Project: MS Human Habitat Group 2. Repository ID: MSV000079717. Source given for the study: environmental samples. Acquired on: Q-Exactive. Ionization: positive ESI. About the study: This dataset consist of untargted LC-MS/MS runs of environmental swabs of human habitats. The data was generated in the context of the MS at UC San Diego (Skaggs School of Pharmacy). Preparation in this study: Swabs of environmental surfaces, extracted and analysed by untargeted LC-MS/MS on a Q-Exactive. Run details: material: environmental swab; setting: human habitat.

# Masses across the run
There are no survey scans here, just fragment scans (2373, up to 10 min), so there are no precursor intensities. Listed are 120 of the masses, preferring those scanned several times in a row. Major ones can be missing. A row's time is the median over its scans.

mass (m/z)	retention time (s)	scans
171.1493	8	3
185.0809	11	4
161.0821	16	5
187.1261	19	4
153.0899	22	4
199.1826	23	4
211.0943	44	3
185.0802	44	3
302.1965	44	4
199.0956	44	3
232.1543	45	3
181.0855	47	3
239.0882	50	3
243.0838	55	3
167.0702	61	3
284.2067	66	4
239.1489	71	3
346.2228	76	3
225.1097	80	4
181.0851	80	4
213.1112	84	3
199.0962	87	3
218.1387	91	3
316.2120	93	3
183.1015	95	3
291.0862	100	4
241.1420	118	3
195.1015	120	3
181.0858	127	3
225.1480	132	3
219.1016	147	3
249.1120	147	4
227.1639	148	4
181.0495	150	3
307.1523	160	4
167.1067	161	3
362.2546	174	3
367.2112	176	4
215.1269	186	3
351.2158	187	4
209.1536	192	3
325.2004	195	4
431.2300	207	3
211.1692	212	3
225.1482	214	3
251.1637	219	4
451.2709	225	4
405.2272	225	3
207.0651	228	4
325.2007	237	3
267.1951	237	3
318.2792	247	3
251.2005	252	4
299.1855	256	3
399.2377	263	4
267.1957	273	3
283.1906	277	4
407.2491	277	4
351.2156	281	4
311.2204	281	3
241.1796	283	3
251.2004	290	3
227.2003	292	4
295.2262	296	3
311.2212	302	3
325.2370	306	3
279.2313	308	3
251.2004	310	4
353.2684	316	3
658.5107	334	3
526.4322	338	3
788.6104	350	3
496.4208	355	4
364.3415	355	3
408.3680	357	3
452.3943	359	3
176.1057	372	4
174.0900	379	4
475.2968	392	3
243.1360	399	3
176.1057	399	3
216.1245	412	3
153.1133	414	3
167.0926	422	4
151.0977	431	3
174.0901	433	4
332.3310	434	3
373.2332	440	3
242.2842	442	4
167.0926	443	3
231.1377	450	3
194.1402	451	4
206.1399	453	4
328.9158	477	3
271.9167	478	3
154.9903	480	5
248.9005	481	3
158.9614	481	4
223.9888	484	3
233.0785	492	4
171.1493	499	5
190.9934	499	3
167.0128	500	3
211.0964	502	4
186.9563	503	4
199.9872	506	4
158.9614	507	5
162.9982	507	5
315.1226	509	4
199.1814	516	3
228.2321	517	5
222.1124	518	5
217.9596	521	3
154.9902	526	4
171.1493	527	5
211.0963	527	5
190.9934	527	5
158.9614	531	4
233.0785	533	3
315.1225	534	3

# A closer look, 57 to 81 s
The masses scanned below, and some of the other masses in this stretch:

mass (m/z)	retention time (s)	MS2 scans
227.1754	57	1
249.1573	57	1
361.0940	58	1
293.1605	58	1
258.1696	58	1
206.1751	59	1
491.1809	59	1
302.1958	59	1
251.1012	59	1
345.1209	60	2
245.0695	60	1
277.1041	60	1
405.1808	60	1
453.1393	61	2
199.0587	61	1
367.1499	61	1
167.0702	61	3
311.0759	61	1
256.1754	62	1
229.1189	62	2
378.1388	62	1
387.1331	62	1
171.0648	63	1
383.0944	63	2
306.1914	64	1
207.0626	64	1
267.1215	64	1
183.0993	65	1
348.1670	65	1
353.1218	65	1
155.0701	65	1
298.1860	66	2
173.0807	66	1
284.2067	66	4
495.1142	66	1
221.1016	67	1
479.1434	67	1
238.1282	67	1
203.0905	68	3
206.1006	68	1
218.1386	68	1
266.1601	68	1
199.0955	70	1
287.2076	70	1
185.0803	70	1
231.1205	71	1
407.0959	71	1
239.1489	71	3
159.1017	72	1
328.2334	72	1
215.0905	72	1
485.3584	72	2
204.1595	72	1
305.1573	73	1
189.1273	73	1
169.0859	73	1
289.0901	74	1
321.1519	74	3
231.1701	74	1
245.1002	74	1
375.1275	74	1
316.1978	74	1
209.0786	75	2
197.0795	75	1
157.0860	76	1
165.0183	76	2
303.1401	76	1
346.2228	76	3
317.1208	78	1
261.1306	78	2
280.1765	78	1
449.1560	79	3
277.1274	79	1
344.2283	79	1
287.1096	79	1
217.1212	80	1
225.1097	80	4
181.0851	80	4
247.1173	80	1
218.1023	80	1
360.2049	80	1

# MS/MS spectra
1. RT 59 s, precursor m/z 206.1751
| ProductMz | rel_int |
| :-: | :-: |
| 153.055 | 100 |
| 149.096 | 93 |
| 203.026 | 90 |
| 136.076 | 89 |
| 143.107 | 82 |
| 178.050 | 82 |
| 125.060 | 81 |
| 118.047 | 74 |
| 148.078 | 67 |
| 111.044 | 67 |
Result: Tentative composition C10H24NO3+. Some main peaks are unassigned, so the spectrum may be mixed.

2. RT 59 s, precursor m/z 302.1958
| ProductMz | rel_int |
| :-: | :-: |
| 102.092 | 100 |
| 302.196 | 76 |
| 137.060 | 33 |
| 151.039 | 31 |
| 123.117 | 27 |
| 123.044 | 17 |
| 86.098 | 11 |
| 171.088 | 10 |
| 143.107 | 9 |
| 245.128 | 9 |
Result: [M+H]+ of C15H27NO5; best candidate, uncertain: CC1(C)CC(OC(=O)CCC(=O)O)CC(C)(C)N1CCO. Confidence 0.67.
Peak assignments: 102.092 C5H12NO+; 123.044 C7H7O2+; 123.117 C9H15+ (loss of C6H13NO5); 137.060 C8H9O2+; 143.107 C8H15O2+ (loss of C7H13NO3); 151.039 C8H7O3+; 302.196 C15H28NO5+ (precursor)
Candidates for C15H27NO5 [M+H]+, with the chance of each: CC1(C)CC(OC(=O)CCC(=O)O)CC(C)(C)N1CCO (0.67); other (0.33)

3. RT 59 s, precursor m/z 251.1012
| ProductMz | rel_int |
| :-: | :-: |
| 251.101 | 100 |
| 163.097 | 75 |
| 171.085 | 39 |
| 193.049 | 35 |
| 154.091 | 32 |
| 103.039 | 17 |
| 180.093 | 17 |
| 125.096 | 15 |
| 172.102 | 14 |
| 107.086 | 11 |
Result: Tentative composition C10H16N2NaO4+. This scan alone may not settle the call.

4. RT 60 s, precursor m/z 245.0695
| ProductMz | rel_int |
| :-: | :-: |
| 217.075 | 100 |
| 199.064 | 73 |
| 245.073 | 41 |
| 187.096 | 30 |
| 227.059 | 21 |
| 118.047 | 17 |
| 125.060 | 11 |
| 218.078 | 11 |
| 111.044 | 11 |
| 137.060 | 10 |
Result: Reads as metal adduct ion. This scan alone may not settle the call. Confidence 0.83.

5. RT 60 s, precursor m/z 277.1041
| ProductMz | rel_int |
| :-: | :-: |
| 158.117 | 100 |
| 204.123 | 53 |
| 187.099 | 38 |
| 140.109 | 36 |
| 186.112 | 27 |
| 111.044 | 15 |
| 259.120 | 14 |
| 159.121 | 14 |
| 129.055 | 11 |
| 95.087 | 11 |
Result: Fragments with one fitting formula: 129.055 C6H9O3+, 111.044 C6H7O2+. Formula: undetermined. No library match.

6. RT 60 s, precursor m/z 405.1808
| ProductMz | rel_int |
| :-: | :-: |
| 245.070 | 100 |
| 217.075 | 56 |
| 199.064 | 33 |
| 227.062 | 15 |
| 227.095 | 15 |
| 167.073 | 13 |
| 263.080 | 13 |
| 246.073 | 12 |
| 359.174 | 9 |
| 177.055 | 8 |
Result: Formula candidates: C16H29N4O6S+, score 0.10. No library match.

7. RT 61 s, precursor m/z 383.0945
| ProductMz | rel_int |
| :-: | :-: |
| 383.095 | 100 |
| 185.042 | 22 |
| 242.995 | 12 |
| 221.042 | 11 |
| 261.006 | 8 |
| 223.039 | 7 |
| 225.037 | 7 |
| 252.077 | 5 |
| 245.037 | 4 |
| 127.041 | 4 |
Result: Likely formula C15H20O10 ([M+Na]+, ion C15H20NaO10+). Confidence 0.80.
Peak assignments: 185.042 C6H10NaO5+ (loss of C9H10O5); 221.042 C9H10NaO5+ (loss of C6H10O5); 225.037 C8H10NaO6+ (loss of C7H10O4); 383.095 C15H20NaO10+ (precursor)
Candidates for C15H20O10 [M+Na]+, with the chance of each: COc1cc(OC)c(OC2OC(CO)C(O)C(O)C2O)c(C(=O)O)c1 (0.09); Glucosyringic acid, COc1cc(C(=O)O)cc(OC)c1OC1OC(CO)C(O)C(O)C1O (0.04); COc1cc(C(=O)O)cc(CO)c1OC1OC(CO)C(O)C(O)C1O (0.04); other (0.83)

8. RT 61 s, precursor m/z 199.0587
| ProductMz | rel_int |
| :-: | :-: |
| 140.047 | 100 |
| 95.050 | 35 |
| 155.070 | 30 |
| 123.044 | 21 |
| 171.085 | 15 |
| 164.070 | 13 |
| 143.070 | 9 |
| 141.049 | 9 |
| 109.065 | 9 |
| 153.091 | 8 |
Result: [M+H]+ of C9H10O5; a weak lead is Syringic acid, COc1cc(C(=O)O)cc(OC)c1O or something close to it. Confidence 0.53.
Peak assignments: 95.050 C6H7O+ (loss of C3H4O4); 109.065 C7H9O+ (loss of C2H2O4); 123.044 C7H7O2+ (loss of C2H4O3); 140.047 C7H8O3+•; 143.070 C7H11O3+ (loss of C2O2); 155.070 C8H11O3+ (loss of CO2)
Candidates for C9H10O5 [M+H]+, with the chance of each: Syringic acid, COc1cc(C(=O)O)cc(OC)c1O (0.25); 3-Hydroxy-4,5-dimethoxybenzoic acid, COc1cc(C(=O)O)cc(O)c1OC (0.16); other (0.59)

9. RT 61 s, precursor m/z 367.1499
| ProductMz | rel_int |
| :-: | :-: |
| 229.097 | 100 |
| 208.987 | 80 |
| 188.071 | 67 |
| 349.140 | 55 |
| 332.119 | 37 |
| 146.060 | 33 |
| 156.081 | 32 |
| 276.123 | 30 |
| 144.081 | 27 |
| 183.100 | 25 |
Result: Likely formula C17H22N2O7 ([M+H]+, ion C17H23N2O7+). Confidence 0.78.
Peak assignments: 144.081 C10H10N+; 146.060 C9H8NO+; 156.081 C11H10N+; 188.071 C11H10NO2+ (loss of C6H13NO5); 229.097 C13H13N2O2+ (loss of C4H10O5); 276.123 C15H18NO4+ (loss of C2H5NO3); 349.140 C17H21N2O6+ (loss of H2O)
Candidates for C17H22N2O7 [M+H]+, with the chance of each: 1-beta-D-Glucopyranosyl-L-tryptophan, NC(Cc1cn(C2OC(CO)C(O)C(O)C2O)c2ccccc12)C(=O)O (0.16); other (0.84)

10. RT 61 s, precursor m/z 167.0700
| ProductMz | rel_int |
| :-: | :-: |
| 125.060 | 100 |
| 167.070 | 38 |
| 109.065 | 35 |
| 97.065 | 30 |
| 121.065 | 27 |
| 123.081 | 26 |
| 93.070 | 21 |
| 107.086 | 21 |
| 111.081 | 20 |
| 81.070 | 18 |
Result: The ion is best explained as C9H11O3+.
Peak assignments: 81.070 C6H9+ (loss of C3H2O3); 93.070 C7H9+ (loss of C2H2O3); 97.065 C6H9O+ (loss of C3H2O2); 109.065 C7H9O+ (loss of C2H2O2); 111.081 C7H11O+ (loss of C2O2); 121.065 C8H9O+ (loss of CH2O2); 125.060 C7H9O2+ (loss of C2H2O); 167.070 C9H11O3+ (precursor)

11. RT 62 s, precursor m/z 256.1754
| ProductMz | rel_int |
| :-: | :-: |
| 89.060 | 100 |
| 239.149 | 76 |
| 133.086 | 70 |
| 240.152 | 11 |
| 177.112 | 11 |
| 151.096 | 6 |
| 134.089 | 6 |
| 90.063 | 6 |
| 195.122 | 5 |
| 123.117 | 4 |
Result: [M+NH4]+ of C10H22O6: pentaethylene glycol, OCCOCCOCCOCCOCCO. Confidence 0.91.
Peak assignments: 89.060 C4H9O2+; 123.117 C9H15+; 133.086 C6H13O3+; 151.096 C6H15O4+ (loss of C4H11NO2); 177.112 C8H17O4+; 195.122 C8H19O5+ (loss of C2H7NO); 239.149 C10H23O6+ (loss of NH3)
Candidates for C10H22O6 [M+NH4]+, with the chance of each: pentaethylene glycol, OCCOCCOCCOCCOCCO (0.91); other (0.09)

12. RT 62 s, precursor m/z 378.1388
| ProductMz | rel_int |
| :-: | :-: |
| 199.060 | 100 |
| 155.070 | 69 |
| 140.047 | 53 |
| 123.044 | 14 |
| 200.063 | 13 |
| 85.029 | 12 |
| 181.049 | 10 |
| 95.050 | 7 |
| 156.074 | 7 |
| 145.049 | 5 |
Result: Appears at about the same time as scan 7, and together they fit one molecule, C15H20O10, as [M+Na]+ there and [M+NH4]+ here. Glucosyringic acid, COc1cc(C(=O)O)cc(OC)c1OC1OC(CO)C(O)C(O)C1O or a close isomer (C15H20O10, [M+NH4]+). Confidence 0.94. Class: Tannins.
Peak assignments: 85.029 C4H5O2+; 95.050 C6H7O+; 123.044 C7H7O2+; 140.047 C7H8O3+•; 145.049 C6H9O4+; 155.070 C8H11O3+; 181.049 C9H9O4+ (loss of C6H15NO6); 199.060 C9H11O5+ (loss of C6H13NO5)
Candidates for C15H20O10 [M+NH4]+, with the chance of each: Glucosyringic acid, COc1cc(C(=O)O)cc(OC)c1OC1OC(CO)C(O)C(O)C1O (0.40); Benzoic acid + 1O, 2MeO, O-Hex, COc1cc(C(=O)OC2OC(CO)C(O)C(O)C2O)cc(OC)c1O (0.12); other (0.48)

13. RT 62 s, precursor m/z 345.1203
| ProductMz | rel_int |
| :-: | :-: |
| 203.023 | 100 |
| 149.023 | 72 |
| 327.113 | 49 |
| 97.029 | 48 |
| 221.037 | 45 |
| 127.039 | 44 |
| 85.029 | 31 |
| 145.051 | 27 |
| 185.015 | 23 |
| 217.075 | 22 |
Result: Fragments with one fitting formula: 127.039 C6H7O3+, 97.029 C5H5O2+, 85.029 C4H5O2+. Formula: undetermined. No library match.

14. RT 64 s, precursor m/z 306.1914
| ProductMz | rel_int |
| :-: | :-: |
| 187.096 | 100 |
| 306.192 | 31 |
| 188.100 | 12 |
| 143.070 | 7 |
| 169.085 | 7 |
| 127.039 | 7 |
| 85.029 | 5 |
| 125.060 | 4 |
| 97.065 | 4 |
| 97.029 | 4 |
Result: Formula candidates: C14H28NO6+, score 0.47. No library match.

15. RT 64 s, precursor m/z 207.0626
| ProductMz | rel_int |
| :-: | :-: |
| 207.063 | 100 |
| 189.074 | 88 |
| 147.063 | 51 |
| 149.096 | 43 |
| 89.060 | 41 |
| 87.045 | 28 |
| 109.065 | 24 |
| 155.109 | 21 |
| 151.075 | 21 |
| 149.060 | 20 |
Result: Ion formula C9H12NaO4+; adduct and structure open. Another ion of the same compound would help confirm this.

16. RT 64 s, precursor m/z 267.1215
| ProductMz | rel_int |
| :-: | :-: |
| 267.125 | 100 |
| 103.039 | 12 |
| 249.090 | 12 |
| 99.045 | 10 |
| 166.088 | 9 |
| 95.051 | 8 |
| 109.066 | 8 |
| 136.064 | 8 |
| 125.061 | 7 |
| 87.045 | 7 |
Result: Fragments with one fitting formula: 103.039 C4H7O3+, 99.045 C5H7O2+. Formula: undetermined. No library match.

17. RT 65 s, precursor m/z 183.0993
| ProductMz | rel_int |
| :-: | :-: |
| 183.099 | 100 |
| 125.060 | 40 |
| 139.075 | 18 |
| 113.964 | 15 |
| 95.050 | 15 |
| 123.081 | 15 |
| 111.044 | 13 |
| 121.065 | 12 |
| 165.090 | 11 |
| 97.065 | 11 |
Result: Fragments with one fitting formula: 125.060 C7H9O2+, 111.044 C6H7O2+. Formula: undetermined. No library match.

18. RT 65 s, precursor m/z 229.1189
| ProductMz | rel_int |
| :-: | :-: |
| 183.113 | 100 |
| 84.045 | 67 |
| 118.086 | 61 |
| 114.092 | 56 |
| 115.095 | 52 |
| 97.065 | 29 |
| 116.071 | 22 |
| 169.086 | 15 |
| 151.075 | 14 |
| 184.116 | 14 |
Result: [M+H]+ of C10H16N2O4; a weak lead is Pyroglutamylvaline, CC(C)C(NC(=O)C1CCC(=O)N1)C(=O)O or something close to it. Confidence 0.51.
Peak assignments: 84.045 C4H6NO+ (loss of C6H11NO3); 97.065 C6H9O+ (loss of C4H8N2O3); 114.092 C6H12NO+ (loss of C4H5NO3); 116.071 C5H10NO2+ (loss of C5H7NO2); 118.086 C5H12NO2+ (loss of C5H5NO2); 151.075 C9H11O2+ (loss of CH6N2O2); 169.086 C9H13O3+ (loss of CH4N2O); 183.113 C9H15N2O2+ (loss of CH2O2)

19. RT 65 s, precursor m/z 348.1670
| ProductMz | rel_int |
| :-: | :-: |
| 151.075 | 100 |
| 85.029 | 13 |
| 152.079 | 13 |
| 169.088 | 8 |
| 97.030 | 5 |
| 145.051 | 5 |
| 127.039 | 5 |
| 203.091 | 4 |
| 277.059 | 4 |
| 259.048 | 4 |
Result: [M+NH4]+ of C15H22O8; a weak lead is COc1cc(CCO)ccc1OC1OC(CO)C(O)C(O)C1O or something close to it. This scan alone may not settle the call. Confidence 0.63.
Peak assignments: 85.029 C4H5O2+; 127.039 C6H7O3+; 151.075 C9H11O2+ (loss of C6H15NO6)
Candidates for C15H22O8 [M+NH4]+, with the chance of each: COc1cc(CCO)ccc1OC1OC(CO)C(O)C(O)C1O (0.09); COc1cc(CCOC2OC(CO)C(O)C(O)C2O)ccc1O (0.06); other (0.85)

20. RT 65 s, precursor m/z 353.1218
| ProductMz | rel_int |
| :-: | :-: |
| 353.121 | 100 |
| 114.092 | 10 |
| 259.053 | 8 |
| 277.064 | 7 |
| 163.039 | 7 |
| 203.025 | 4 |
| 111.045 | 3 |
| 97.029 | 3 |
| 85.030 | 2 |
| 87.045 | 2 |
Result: Elutes with scan 19, and the two masses fit one molecule, C15H22O8, as [M+NH4]+ there and [M+Na]+ here. From this scan alone: Fragments with one fitting formula: 114.092 C6H12NO+. Formula: undetermined. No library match.

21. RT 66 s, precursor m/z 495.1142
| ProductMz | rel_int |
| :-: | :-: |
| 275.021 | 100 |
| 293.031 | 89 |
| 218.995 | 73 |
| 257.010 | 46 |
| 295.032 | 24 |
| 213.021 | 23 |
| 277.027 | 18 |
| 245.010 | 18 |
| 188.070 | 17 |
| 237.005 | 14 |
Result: Probably not a sample metabolite as such: iron adduct ion, FeC18H31O12+. Confidence 0.57.

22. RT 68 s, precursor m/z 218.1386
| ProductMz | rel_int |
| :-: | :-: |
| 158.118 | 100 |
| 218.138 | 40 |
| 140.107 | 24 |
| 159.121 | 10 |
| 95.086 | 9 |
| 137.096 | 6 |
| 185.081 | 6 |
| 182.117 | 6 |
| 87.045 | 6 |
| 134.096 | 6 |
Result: Ion formula C10H20NO4+; adduct and structure open. Confidence 1.00.
Peak assignments: 87.045 C4H7O2+ (loss of C6H13NO2); 95.086 C7H11+ (loss of C3H9NO4); 134.096 C9H12N+; 137.096 C9H13O+; 140.107 C8H14NO+ (loss of C2H6O3); 158.118 C8H16NO2+ (loss of C2H4O2); 182.117 C10H16NO2+ (loss of 2 H2O); 218.138 C10H20NO4+ (precursor)

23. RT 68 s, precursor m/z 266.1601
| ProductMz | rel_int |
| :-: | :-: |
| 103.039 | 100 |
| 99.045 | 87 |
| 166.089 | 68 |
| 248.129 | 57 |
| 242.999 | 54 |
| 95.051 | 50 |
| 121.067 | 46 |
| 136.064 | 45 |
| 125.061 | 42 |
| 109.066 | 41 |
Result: Fragments with one fitting formula: 103.039 C4H7O3+. Formula: undetermined. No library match.

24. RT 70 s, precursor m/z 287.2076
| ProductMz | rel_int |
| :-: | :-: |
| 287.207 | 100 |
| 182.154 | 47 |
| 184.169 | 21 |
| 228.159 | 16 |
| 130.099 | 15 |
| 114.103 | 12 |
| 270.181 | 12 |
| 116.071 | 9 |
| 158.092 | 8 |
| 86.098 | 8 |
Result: Tentative composition C13H27N4O3+. Confidence 0.57.
Peak assignments: 114.103 C5H12N3+ (loss of C8H15NO3); 116.071 C5H10NO2+ (loss of C8H17N3O); 158.092 C6H12N3O2+ (loss of C7H15NO); 182.154 C11H20NO+ (loss of C2H7N3O2); 184.169 C11H22NO+ (loss of C2H5N3O2); 228.159 C12H22NO3+ (loss of CH5N3); 270.181 C13H24N3O3+ (loss of NH3); 287.207 C13H27N4O3+ (precursor)

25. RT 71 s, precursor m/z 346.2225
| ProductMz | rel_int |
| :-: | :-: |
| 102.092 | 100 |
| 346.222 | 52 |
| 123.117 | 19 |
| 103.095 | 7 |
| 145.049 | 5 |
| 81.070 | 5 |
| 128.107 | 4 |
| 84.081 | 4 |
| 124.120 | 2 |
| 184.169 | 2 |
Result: Likely formula C17H31NO6 ([M+H]+, ion C17H32NO6+). Confidence 0.99.
Peak assignments: 81.070 C6H9+; 102.092 C5H12NO+; 123.117 C9H15+; 128.107 C7H14NO+; 145.049 C6H9O4+; 346.222 C17H32NO6+ (precursor)
Candidates for C17H31NO6 [M+H]+, with the chance of each: CC1(C)CC(OC(=O)CCC(=O)OCCO)CC(C)(C)N1CCO (in silico) (0.16); CC1(C)CC(OCCOC(=O)CCC(=O)O)CC(C)(C)N1CCO (in silico) (0.05); other (0.79)

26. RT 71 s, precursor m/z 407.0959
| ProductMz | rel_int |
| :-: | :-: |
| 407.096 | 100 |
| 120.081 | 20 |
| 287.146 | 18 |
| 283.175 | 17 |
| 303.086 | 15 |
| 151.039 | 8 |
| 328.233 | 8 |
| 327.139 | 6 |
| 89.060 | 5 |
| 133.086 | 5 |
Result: Mass differences fit SO3 to 327.139. Fragments with one fitting formula: 133.086 C6H13O3+, 120.081 C8H10N+, 89.060 C4H9O2+. Formula: undetermined. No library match.

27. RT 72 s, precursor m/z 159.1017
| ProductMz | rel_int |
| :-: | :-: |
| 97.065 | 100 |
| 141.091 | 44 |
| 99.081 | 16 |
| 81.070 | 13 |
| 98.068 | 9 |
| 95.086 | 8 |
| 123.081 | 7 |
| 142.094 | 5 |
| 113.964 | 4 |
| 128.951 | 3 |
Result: Likely formula C8H14O3 ([M+H]+, ion C8H15O3+). Confidence 0.96.
Peak assignments: 81.070 C6H9+ (loss of C2H6O3); 95.086 C7H11+ (loss of CH2O2 + H2O); 97.065 C6H9O+ (loss of C2H6O2); 99.081 C6H11O+ (loss of C2H4O2); 141.091 C8H13O2+ (loss of H2O)

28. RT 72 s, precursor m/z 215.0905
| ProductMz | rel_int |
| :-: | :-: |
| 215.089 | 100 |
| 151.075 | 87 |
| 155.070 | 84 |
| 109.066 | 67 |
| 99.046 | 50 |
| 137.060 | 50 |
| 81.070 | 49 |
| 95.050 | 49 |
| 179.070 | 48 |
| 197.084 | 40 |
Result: Mass differences fit 2 H2O to 179.070, C2H4O2 to 155.070, CH2O2 + H2O to 151.075. Fragments with one fitting formula: 95.050 C6H7O+, 81.070 C6H9+. Formula: undetermined. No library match.

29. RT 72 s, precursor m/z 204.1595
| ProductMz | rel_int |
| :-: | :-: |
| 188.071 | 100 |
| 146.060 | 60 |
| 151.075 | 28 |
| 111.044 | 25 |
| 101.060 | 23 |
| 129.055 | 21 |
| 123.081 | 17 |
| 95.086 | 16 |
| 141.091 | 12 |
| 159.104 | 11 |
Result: Tentative composition C10H22NO3+. Some main peaks are unassigned, so the spectrum may be mixed.

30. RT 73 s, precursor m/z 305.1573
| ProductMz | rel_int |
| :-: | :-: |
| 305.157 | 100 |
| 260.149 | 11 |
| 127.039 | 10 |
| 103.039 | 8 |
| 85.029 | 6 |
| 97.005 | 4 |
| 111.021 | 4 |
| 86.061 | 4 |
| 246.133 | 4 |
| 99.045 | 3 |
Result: Tentative composition C12H26NaO7+. Another ion of the same compound would help confirm this.

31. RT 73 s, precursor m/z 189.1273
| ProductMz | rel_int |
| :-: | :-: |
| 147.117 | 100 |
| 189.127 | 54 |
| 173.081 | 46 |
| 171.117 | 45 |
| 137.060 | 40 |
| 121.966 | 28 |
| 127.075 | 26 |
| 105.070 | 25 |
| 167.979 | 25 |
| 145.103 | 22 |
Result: Tentative composition C13H17O+. Some main peaks are unassigned, so the spectrum may be mixed.

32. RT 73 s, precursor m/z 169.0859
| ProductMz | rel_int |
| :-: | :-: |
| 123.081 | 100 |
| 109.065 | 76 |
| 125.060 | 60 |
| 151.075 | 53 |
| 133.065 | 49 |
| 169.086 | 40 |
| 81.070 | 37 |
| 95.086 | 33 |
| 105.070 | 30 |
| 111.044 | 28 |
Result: Ion formula C9H13O3+; adduct and structure open. Confidence 1.00.
Peak assignments: 81.070 C6H9+ (loss of C3H4O3); 95.086 C7H11+ (loss of C2H2O3); 105.070 C8H9+ (loss of CH2O2 + H2O); 109.065 C7H9O+ (loss of C2H4O2); 111.044 C6H7O2+ (loss of C3H6O); 125.060 C7H9O2+ (loss of C2H4O); 133.065 C9H9O+ (loss of 2 H2O); 151.075 C9H11O2+ (loss of H2O); 169.086 C9H13O3+ (precursor)

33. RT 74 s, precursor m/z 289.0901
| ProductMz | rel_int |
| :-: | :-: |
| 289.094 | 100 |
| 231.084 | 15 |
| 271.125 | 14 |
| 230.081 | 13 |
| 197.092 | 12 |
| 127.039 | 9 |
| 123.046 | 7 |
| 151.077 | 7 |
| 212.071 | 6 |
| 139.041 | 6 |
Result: Fragments with one fitting formula: 127.039 C6H7O3+. Formula: undetermined. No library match.

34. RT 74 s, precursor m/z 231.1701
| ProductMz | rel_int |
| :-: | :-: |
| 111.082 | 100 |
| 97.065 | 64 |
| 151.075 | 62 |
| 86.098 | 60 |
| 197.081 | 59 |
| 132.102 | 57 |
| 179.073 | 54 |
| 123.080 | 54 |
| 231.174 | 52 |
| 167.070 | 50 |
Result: Fragments with one fitting formula: 97.065 C6H9O+. Formula: undetermined. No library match.

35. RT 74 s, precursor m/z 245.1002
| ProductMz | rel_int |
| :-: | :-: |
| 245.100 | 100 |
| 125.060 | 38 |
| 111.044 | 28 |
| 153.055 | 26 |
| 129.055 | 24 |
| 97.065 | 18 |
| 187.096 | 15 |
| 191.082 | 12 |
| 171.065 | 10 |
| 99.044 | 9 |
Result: Fragments with one fitting formula: 125.060 C7H9O2+. Formula: undetermined. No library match.

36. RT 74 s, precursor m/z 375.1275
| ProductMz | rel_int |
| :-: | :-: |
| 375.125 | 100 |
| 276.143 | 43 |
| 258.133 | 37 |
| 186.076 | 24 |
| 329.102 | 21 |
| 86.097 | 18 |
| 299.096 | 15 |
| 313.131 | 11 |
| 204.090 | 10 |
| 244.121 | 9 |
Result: Fragments with one fitting formula: 86.097 C5H12N+. Formula: undetermined. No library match.

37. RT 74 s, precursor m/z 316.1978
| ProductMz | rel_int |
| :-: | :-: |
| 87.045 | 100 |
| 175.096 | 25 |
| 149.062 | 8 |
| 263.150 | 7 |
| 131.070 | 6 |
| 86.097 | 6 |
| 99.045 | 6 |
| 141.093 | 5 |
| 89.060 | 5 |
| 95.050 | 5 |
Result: Fragments with one fitting formula: 99.045 C5H7O2+, 95.050 C6H7O+, 89.060 C4H9O2+, 87.045 C4H7O2+, 86.097 C5H12N+. Formula: undetermined. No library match.

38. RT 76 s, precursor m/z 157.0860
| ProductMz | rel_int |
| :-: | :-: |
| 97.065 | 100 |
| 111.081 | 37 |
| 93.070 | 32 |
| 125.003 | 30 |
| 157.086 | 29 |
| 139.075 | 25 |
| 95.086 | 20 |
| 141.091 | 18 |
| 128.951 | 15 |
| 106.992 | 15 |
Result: Ion formula C8H13O3+; adduct and structure open. Confidence 0.99.
Peak assignments: 93.070 C7H9+ (loss of CH2O2 + H2O); 95.086 C7H11+ (loss of CH2O3); 97.065 C6H9O+ (loss of C2H4O2); 111.081 C7H11O+ (loss of CH2O2); 139.075 C8H11O2+ (loss of H2O); 157.086 C8H13O3+ (precursor)

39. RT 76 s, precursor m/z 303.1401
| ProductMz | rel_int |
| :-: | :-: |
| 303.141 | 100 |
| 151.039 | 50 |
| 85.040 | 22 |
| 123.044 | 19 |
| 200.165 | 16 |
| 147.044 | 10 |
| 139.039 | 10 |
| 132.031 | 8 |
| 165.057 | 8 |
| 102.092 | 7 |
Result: Fragments with one fitting formula: 123.044 C7H7O2+, 102.092 C5H12NO+, 85.040 C3H5N2O+. Formula: undetermined. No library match.

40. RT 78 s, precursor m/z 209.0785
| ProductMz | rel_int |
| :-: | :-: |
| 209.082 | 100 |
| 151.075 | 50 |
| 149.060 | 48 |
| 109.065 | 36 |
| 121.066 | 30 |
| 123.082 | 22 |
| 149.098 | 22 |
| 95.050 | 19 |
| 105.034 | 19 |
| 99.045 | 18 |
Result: Fragments with one fitting formula: 109.065 C7H9O+, 99.045 C5H7O2+, 95.050 C6H7O+. Formula: undetermined. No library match.

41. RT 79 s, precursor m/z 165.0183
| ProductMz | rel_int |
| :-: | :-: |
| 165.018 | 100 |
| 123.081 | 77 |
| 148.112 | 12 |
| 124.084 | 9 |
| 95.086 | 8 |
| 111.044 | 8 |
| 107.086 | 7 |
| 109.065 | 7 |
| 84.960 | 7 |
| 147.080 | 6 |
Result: Formula: undetermined. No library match.

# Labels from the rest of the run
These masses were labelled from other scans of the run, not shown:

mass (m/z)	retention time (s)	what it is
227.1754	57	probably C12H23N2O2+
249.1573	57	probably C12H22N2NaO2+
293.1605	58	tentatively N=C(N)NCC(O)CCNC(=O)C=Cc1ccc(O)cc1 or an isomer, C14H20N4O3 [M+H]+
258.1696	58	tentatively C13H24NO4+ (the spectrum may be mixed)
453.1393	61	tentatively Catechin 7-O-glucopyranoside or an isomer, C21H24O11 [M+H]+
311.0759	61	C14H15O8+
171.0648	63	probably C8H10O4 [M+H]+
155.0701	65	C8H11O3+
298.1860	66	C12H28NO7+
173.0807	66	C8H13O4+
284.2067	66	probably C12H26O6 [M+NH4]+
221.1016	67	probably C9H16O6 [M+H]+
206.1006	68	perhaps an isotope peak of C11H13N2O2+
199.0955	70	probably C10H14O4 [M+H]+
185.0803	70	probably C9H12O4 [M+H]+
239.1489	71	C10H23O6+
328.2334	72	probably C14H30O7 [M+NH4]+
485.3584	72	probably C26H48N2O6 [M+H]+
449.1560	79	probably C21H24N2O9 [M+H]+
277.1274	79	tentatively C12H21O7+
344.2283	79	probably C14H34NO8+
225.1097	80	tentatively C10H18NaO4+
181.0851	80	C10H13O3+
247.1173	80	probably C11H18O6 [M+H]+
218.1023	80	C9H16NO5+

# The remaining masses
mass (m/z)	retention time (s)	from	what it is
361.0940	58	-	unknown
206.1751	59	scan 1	tentatively C10H24NO3+ (the spectrum may be mixed)
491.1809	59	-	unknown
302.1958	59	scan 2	tentatively CC1(C)CC(OC(=O)CCC(=O)O)CC(C)(C)N1CCO, C15H27NO5 [M+H]+, usually a lab contaminant
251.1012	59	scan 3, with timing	probably [M+Na]+ of the molecule that gives 229.1189 (tentatively Pyroglutamylvaline or an isomer)
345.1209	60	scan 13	unknown
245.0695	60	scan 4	probably a metal adduct ion
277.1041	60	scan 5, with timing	probably [M+K]+ of the molecule that gives 256.1754 (pentaethylene glycol), usually a lab contaminant
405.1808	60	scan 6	unknown
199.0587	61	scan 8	tentatively Syringic acid or an isomer, C9H10O5 [M+H]+
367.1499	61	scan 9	probably C17H22N2O7 [M+H]+
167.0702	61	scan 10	C9H11O3+
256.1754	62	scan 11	pentaethylene glycol, C10H22O6 [M+NH4]+, usually a lab contaminant
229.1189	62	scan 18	tentatively Pyroglutamylvaline or an isomer, C10H16N2O4 [M+H]+
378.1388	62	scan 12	Glucosyringic acid or an isomer, C15H20O10 [M+NH4]+
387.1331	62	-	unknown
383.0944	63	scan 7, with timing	probably [M+Na]+ of the molecule that gives 378.1388 (Glucosyringic acid or an isomer)
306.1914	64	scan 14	unknown
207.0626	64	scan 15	probably C9H12NaO4+
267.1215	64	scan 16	unknown
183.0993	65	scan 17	unknown
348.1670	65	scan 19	tentatively COc1cc(CCO)ccc1OC1OC(CO)C(O)C(O)C1O or an isomer, C15H22O8 [M+NH4]+
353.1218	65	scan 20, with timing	probably [M+Na]+ of the molecule that gives 348.1670 (tentatively COc1cc(CCO)ccc1OC1OC(CO)C(O)C(O)C1O or an isomer)
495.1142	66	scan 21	probably an iron adduct ion
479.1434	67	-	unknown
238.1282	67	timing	probably [M+NH4]+ of the molecule that gives 221.1016 (C9H16O6)
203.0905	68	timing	probably [M+H-H2O]+ of the molecule that gives 221.1016 (C9H16O6)
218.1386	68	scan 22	C10H20NO4+
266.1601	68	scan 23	unknown
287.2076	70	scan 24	tentatively C13H27N4O3+
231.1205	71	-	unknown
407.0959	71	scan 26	unknown
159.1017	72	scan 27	probably C8H14O3 [M+H]+
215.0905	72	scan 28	unknown
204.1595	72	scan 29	tentatively C10H22NO3+ (the spectrum may be mixed)
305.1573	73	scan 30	tentatively C12H26NaO7+
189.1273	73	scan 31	tentatively C13H17O+ (the spectrum may be mixed)
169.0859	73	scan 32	C9H13O3+
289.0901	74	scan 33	unknown
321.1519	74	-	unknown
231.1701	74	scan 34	unknown
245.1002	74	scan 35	unknown
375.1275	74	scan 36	unknown
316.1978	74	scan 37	unknown
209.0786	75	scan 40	unknown
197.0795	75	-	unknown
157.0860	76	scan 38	C8H13O3+
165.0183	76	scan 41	unknown
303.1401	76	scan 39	unknown
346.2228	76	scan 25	probably C17H31NO6 [M+H]+
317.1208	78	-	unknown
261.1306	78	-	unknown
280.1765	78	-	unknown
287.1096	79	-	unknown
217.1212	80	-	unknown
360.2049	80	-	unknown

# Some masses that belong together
- At 62 s, 2 masses probably come from one molecule, pentaethylene glycol (C10H22O6), usually a lab contaminant: 256.1754 [M+NH4]+ and 277.1041 [M+K]+.
- At 62 s, 2 masses probably come from one molecule, tentatively Pyroglutamylvaline or an isomer (C10H16N2O4): 229.1189 [M+H]+ and 251.1012 [M+Na]+.
- At 62 s, 2 masses probably come from one molecule, Glucosyringic acid or an isomer (C15H20O10): 378.1388 [M+NH4]+ and 383.0944 [M+Na]+.
- At 65 s, 2 masses probably come from one molecule, tentatively COc1cc(CCO)ccc1OC1OC(CO)C(O)C(O)C1O or an isomer (C15H22O8): 348.1670 [M+NH4]+ and 353.1218 [M+Na]+.
- At 67 s, 3 masses probably come from one molecule, C9H16O6: 221.1016 [M+H]+, 238.1282 [M+NH4]+ and 203.0905 [M+H-H2O]+.